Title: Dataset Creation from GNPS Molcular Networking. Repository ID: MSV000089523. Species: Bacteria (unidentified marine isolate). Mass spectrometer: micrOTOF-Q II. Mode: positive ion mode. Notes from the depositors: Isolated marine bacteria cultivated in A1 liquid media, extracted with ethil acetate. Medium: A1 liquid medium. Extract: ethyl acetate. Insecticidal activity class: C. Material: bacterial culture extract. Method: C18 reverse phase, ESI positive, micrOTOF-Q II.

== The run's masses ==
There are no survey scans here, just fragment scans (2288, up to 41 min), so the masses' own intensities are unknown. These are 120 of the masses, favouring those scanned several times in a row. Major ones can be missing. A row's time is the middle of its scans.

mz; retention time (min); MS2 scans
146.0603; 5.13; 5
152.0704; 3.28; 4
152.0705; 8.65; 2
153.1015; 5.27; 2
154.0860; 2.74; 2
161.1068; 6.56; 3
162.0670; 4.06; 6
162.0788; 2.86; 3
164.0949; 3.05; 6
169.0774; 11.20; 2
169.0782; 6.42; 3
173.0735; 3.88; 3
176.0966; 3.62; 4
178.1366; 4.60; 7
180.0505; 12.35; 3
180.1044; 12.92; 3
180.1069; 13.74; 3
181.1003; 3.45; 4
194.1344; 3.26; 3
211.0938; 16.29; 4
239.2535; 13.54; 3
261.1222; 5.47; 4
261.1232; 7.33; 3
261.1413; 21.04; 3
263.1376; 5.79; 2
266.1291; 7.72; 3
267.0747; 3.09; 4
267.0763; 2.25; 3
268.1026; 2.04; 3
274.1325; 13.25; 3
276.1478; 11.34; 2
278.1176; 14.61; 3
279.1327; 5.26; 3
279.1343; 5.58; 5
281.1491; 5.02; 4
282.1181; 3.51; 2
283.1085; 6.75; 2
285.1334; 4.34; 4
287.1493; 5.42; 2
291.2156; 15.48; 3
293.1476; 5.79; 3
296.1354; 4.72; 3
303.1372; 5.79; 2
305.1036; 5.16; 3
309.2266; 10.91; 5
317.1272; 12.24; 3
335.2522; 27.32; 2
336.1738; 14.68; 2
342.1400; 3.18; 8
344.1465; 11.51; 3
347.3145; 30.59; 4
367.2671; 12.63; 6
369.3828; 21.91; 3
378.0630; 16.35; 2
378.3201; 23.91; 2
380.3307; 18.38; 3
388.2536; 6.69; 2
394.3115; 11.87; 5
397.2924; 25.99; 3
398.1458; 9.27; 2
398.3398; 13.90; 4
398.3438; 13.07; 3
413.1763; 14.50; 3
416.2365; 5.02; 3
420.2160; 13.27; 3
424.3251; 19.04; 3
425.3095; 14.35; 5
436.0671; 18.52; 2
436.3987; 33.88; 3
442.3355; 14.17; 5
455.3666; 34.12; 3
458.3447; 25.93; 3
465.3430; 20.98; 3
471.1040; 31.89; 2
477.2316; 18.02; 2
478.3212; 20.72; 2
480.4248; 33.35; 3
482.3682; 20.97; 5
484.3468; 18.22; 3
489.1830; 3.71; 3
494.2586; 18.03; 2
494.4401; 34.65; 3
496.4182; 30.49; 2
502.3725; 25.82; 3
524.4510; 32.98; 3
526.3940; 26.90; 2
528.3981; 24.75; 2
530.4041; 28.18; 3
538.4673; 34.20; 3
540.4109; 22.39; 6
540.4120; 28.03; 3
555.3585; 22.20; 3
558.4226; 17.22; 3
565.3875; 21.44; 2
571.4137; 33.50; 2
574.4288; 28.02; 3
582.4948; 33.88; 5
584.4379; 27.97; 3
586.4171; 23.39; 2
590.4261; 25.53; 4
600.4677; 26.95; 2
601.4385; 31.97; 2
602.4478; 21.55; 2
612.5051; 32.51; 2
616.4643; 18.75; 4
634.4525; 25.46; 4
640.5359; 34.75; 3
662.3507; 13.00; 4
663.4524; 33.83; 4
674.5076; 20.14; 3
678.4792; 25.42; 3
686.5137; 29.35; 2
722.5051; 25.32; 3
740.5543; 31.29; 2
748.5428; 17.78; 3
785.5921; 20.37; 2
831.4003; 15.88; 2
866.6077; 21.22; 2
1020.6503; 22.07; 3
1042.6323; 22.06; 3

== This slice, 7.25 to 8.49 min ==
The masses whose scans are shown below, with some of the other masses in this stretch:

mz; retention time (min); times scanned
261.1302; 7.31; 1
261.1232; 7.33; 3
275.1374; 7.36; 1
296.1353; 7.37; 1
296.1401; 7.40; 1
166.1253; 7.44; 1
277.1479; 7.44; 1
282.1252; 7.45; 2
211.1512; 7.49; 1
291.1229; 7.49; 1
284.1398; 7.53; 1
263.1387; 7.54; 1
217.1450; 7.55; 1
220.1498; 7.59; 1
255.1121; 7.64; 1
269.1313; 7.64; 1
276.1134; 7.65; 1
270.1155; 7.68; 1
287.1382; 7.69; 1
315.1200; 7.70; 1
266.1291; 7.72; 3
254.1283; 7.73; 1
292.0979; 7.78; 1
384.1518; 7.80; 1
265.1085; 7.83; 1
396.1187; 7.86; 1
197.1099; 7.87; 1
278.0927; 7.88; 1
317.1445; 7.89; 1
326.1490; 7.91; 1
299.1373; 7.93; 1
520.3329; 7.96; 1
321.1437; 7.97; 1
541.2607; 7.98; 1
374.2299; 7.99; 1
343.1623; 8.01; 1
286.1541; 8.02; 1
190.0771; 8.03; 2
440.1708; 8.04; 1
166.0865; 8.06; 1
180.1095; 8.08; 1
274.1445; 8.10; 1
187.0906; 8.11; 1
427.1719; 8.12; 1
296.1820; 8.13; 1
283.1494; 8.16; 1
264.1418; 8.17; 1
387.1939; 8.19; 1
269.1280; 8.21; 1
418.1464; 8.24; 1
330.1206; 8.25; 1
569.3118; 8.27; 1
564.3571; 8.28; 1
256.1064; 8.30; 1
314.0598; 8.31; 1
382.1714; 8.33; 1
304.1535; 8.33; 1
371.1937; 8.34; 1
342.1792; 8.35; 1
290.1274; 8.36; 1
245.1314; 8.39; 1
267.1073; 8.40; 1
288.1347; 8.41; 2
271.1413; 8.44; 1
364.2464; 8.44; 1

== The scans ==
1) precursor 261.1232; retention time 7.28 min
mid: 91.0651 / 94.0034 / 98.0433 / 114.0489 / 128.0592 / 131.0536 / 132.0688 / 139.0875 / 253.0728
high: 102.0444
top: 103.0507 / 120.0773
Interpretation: Small ions: 139.0875 C7H11N2O+. Formula: undetermined. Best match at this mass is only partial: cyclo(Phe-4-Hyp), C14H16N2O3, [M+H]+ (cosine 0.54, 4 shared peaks).

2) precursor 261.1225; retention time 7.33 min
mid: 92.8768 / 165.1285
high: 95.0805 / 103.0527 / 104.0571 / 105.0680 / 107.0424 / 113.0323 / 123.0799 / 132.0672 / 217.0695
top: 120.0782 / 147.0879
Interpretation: Candidate ion formulas, none certain: C14H17N2O3+ 0.72. Top candidate: [M+H]+ of C14H16N2O3. Assuming C14H17N2O3+: assigned ions: 165.1285 C11H17O+, 123.0799 C8H11O+, 113.0323 C4H5N2O2+, 105.0680 C8H9+, 103.0527 C8H7+. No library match.

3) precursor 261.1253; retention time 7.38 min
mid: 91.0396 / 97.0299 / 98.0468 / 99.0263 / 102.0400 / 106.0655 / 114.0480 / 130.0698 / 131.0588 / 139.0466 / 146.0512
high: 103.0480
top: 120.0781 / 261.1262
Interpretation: Small ions: 103.0480 C3H7N2O2+. Formula: undetermined. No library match.

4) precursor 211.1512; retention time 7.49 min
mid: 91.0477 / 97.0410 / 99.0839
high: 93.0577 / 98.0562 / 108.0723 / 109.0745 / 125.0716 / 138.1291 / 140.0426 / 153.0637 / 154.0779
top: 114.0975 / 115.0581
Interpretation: Formula: undetermined. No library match.

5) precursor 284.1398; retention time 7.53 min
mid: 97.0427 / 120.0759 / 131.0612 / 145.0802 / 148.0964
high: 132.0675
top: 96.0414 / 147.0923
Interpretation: Best ion formula, uncertain: C16H18N3O2+.
Assigned peaks:
- 120.0759 = C3H10N3O2+
- 131.0612 = C8H7N2+
- 147.0923 = C9H11N2+

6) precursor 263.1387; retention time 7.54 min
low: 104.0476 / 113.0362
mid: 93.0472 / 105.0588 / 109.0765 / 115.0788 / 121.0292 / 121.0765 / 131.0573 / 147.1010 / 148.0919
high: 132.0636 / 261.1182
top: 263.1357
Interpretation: Small ions: 132.0636 C5H10NO3+, 109.0765 C6H9N2+. Formula: undetermined. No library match.

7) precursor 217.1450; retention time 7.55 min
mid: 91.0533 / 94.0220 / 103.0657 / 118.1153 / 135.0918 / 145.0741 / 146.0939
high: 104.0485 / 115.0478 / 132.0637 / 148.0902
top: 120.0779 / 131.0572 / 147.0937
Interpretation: Formula: undetermined. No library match.

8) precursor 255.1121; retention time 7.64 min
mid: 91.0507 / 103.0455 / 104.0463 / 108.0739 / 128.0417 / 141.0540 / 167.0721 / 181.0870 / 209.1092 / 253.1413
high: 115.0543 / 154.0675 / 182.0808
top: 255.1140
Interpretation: Likely formula C15H14N2O2 ([M+H]+, ion C15H15N2O2+).

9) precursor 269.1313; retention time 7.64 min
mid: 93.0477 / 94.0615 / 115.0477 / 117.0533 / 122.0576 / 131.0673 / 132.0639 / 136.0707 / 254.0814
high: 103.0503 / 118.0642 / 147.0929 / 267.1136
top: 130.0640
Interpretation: Small ions: 132.0639 C5H10NO3+, 117.0533 C5H9O3+. Formula: undetermined. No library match.

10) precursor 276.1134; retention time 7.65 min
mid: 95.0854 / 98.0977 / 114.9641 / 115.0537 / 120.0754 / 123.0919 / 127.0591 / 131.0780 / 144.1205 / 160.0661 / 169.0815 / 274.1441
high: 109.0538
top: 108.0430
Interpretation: Small ions: 123.0919 C7H11N2+, 98.0977 C6H12N+. Candidate ion formulas, none certain: C9H18N5O3S+ 0.10. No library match.

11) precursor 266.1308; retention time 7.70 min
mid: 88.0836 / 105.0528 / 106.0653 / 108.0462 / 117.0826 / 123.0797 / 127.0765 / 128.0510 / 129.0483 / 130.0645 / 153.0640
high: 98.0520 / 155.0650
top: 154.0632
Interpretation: Small ions: 127.0765 C7H11O2+, 105.0528 C4H9O3+. Formula: undetermined. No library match.

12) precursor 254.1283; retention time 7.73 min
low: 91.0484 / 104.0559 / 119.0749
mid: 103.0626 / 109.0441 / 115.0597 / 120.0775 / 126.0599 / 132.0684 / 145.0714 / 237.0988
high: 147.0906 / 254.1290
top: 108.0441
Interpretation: Best ion formula, uncertain: C15H16N3O+.
Assigned peaks:
- 108.0441 = C6H6NO+
- 147.0906 = C9H11N2+
- 237.0988 = C15H13N2O+ (NH3 lost)
- 254.1290 = precursor

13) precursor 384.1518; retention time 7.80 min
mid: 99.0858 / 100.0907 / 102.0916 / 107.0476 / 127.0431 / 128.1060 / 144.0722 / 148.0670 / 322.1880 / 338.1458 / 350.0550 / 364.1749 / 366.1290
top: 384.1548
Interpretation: Neutral losses: CH2O2 to 338.1458. Formula: undetermined. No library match.

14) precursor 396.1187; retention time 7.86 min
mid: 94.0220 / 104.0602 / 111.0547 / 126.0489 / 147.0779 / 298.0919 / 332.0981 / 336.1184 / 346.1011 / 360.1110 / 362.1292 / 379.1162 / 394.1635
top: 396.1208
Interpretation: Neutral losses: H2S to 362.1292, CH2O2 + H2O to 332.0981. Formula: undetermined. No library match.

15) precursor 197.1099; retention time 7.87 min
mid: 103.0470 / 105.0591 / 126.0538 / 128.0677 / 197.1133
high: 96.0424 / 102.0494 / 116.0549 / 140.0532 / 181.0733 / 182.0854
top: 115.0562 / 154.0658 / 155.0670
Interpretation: Best ion formula, uncertain: C13H13N2+. A better scan would help confirm this. Much of the strong signal is not assigned to this ion.

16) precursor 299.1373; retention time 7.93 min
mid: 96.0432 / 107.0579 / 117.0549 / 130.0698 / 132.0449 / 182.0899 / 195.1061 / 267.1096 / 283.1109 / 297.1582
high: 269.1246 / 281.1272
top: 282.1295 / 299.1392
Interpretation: Best ion formula, uncertain: C17H19N2O3+. A better scan would help confirm this.

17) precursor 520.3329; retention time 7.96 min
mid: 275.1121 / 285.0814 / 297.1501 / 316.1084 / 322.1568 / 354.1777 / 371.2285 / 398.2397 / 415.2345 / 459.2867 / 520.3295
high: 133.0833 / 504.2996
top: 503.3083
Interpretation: Composition C22H50NO12+; not identified further. Likely class: Organooxygen compounds. A better scan would help confirm this.
Assigned peaks:
- 275.1121 = C12H19O7+
- 285.0814 = C9H17O10+
- 503.3083 = C22H47O12+ (NH3 lost)
- 504.2996 = C21H46NO12+ (CH4 lost)
- 520.3295 = precursor

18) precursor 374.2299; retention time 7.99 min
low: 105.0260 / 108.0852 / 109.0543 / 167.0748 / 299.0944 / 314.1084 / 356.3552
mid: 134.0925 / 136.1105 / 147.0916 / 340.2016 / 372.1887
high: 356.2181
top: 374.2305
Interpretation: Neutral losses: H2O to 356.2181. Formula: undetermined. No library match.

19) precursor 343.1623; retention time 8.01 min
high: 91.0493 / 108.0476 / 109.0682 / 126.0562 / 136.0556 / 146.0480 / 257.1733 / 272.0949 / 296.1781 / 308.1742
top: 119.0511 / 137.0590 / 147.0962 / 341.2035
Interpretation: Small ions: 126.0562 C6H8NO2+. Formula: undetermined. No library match.

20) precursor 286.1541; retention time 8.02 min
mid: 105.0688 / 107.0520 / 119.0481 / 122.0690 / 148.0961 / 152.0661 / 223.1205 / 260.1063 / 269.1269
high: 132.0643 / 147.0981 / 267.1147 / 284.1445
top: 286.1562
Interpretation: Neutral losses: NH3 to 269.1269. Formula: undetermined. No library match.

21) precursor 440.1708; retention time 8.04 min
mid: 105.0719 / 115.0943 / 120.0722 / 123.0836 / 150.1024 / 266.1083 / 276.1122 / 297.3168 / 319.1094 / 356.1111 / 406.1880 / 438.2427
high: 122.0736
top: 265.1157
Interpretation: Formula: undetermined. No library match.

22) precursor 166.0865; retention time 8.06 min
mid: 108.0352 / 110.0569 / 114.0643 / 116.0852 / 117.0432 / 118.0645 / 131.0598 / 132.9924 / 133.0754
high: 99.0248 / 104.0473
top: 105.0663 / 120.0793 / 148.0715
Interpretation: Likely formula C9H11NO2 ([M+H]+, ion C9H12NO2+). Much of the strong signal is not assigned to this ion.

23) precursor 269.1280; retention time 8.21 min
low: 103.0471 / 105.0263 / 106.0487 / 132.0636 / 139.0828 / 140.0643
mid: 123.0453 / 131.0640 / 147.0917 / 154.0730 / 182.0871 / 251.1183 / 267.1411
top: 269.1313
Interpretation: Neutral losses: H2O to 251.1183. Small ions: 132.0636 C5H10NO3+, 106.0487 C3H8NO3+. Formula: undetermined. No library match.

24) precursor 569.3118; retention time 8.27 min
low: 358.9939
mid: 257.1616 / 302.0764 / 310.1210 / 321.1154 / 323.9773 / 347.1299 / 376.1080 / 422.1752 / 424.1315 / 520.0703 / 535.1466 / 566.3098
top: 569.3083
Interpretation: Best ion formula, uncertain: C24H50NaO13+. Another ion of the same compound would help confirm this.

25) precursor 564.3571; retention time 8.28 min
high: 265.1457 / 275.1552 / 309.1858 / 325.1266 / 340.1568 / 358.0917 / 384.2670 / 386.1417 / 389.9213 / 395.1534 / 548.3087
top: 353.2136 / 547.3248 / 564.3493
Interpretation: Best ion formula, uncertain: C24H54NO13+. A better scan would help confirm this. Much of the strong signal is not assigned to this ion.

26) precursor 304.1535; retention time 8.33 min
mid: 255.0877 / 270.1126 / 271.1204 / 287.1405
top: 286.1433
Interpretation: Likely formula C17H21NO4 ([M+H]+, ion C17H22NO4+).
Assigned peaks:
- 270.1126 = C16H16NO3+
- 286.1433 = C17H20NO3+ (H2O lost)
Chance of each structure for C17H21NO4 [M+H]+:
- Hydromorphinol, CN1CCC23c4c5ccc(O)c4OC2C(O)CCC3(O)C1C5 0.24
- something else 0.76

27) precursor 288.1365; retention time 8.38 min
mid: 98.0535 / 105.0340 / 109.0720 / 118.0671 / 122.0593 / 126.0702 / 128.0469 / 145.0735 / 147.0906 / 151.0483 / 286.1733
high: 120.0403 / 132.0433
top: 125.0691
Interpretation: Best ion formula, uncertain: C15H18N3O3+. A better scan would help confirm this.
Assigned peaks:
- 105.0340 = C7H5O+
- 122.0593 = C7H8NO+
- 125.0691 = C6H9N2O+
- 132.0433 = C8H6NO+
- 145.0735 = C9H9N2+
- 147.0906 = C9H11N2+
- 151.0483 = C7H7N2O2+

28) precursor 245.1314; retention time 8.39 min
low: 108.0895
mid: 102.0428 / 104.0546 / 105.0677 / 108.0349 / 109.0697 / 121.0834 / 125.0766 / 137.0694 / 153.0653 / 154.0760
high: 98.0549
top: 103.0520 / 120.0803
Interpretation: [M+H]+ of C14H16N2O2; a weak lead is cyclo(L-Phe-D-Pro), O=C1NC(Cc2ccccc2)C(=O)N2CCCC12 or something close to it.
Assigned peaks:
- 103.0520 = C8H7+
- 105.0677 = C8H9+
- 120.0803 = C8H10N+
- 137.0694 = C7H9N2O+
- 153.0653 = C7H9N2O2+ (C7H8 lost)
Chance of each structure for C14H16N2O2 [M+H]+:
- cyclo(L-Phe-D-Pro), O=C1NC(Cc2ccccc2)C(=O)N2CCCC12 0.27
- something else 0.73

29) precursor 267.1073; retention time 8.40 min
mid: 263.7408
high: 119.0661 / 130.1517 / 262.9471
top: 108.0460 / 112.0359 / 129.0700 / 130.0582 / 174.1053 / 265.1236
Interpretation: Composition C14H16N2NaO2+; not identified further. Another ion of the same compound would help confirm this.

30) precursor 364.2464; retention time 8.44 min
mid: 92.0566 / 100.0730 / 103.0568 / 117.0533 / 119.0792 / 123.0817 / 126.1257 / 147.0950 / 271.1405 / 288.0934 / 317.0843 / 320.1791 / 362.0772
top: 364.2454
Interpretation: Small ions: 126.1257 C8H16N+, 123.0817 C8H11O+, 119.0792 C4H11N2O2+, 117.0533 C5H9O3+. Formula: undetermined. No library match.

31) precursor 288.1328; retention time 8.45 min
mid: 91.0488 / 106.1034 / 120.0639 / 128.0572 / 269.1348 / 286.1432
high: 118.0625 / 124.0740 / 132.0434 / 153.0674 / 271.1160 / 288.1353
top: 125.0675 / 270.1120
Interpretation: Best ion formula, uncertain: C15H18N3O3+. A better scan would help confirm this. Much of the strong signal is not assigned to this ion.

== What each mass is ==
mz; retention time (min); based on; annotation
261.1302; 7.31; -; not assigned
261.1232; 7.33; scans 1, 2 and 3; not assigned
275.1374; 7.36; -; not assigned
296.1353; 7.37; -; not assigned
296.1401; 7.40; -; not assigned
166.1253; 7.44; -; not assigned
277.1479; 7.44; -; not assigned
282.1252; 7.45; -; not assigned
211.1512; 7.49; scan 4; not assigned
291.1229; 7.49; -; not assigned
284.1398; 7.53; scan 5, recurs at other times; tentatively C16H18N3O2+ (perhaps background, or a peak's tail)
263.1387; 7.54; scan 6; not assigned
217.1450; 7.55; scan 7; not assigned
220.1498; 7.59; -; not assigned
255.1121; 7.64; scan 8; probably C15H14N2O2 [M+H]+
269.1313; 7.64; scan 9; not assigned
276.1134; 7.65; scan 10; not assigned
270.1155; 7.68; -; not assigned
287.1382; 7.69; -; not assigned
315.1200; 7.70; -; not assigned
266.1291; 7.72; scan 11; not assigned
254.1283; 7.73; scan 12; tentatively C15H16N3O+
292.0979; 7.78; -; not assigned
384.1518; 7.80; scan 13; not assigned
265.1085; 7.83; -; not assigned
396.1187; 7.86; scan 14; not assigned
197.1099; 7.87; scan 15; tentatively C13H13N2+ (the spectrum may be mixed)
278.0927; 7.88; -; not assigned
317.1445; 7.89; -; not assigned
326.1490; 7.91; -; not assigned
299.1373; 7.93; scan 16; tentatively C17H19N2O3+
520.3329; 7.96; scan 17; probably C22H50NO12+, in a PEG-type series, so probably a contaminant
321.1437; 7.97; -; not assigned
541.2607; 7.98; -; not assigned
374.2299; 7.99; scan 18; not assigned
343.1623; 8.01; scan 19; not assigned
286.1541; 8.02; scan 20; not assigned
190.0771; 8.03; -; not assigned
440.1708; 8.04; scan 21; not assigned
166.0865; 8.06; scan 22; probably C9H11NO2 [M+H]+ (the spectrum may be mixed)
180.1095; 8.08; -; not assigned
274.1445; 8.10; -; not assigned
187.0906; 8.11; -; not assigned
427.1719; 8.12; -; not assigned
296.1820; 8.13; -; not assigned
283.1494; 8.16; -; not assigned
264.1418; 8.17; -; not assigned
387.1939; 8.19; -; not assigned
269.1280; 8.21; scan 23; not assigned
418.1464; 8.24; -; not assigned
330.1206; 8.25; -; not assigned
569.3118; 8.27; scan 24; tentatively C24H50NaO13+
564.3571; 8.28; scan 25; tentatively C24H54NO13+ (the spectrum may be mixed), in a PEG-type series, so probably a contaminant
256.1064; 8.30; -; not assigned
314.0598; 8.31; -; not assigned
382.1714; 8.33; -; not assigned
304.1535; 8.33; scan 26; probably C17H21NO4 [M+H]+
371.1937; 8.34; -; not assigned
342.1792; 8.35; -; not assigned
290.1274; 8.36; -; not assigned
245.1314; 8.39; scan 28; tentatively cyclo(L-Phe-D-Pro) or an isomer, C14H16N2O2 [M+H]+
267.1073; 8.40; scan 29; probably C14H16N2NaO2+
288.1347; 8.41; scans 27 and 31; tentatively C15H18N3O3+
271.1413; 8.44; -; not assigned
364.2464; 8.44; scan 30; not assigned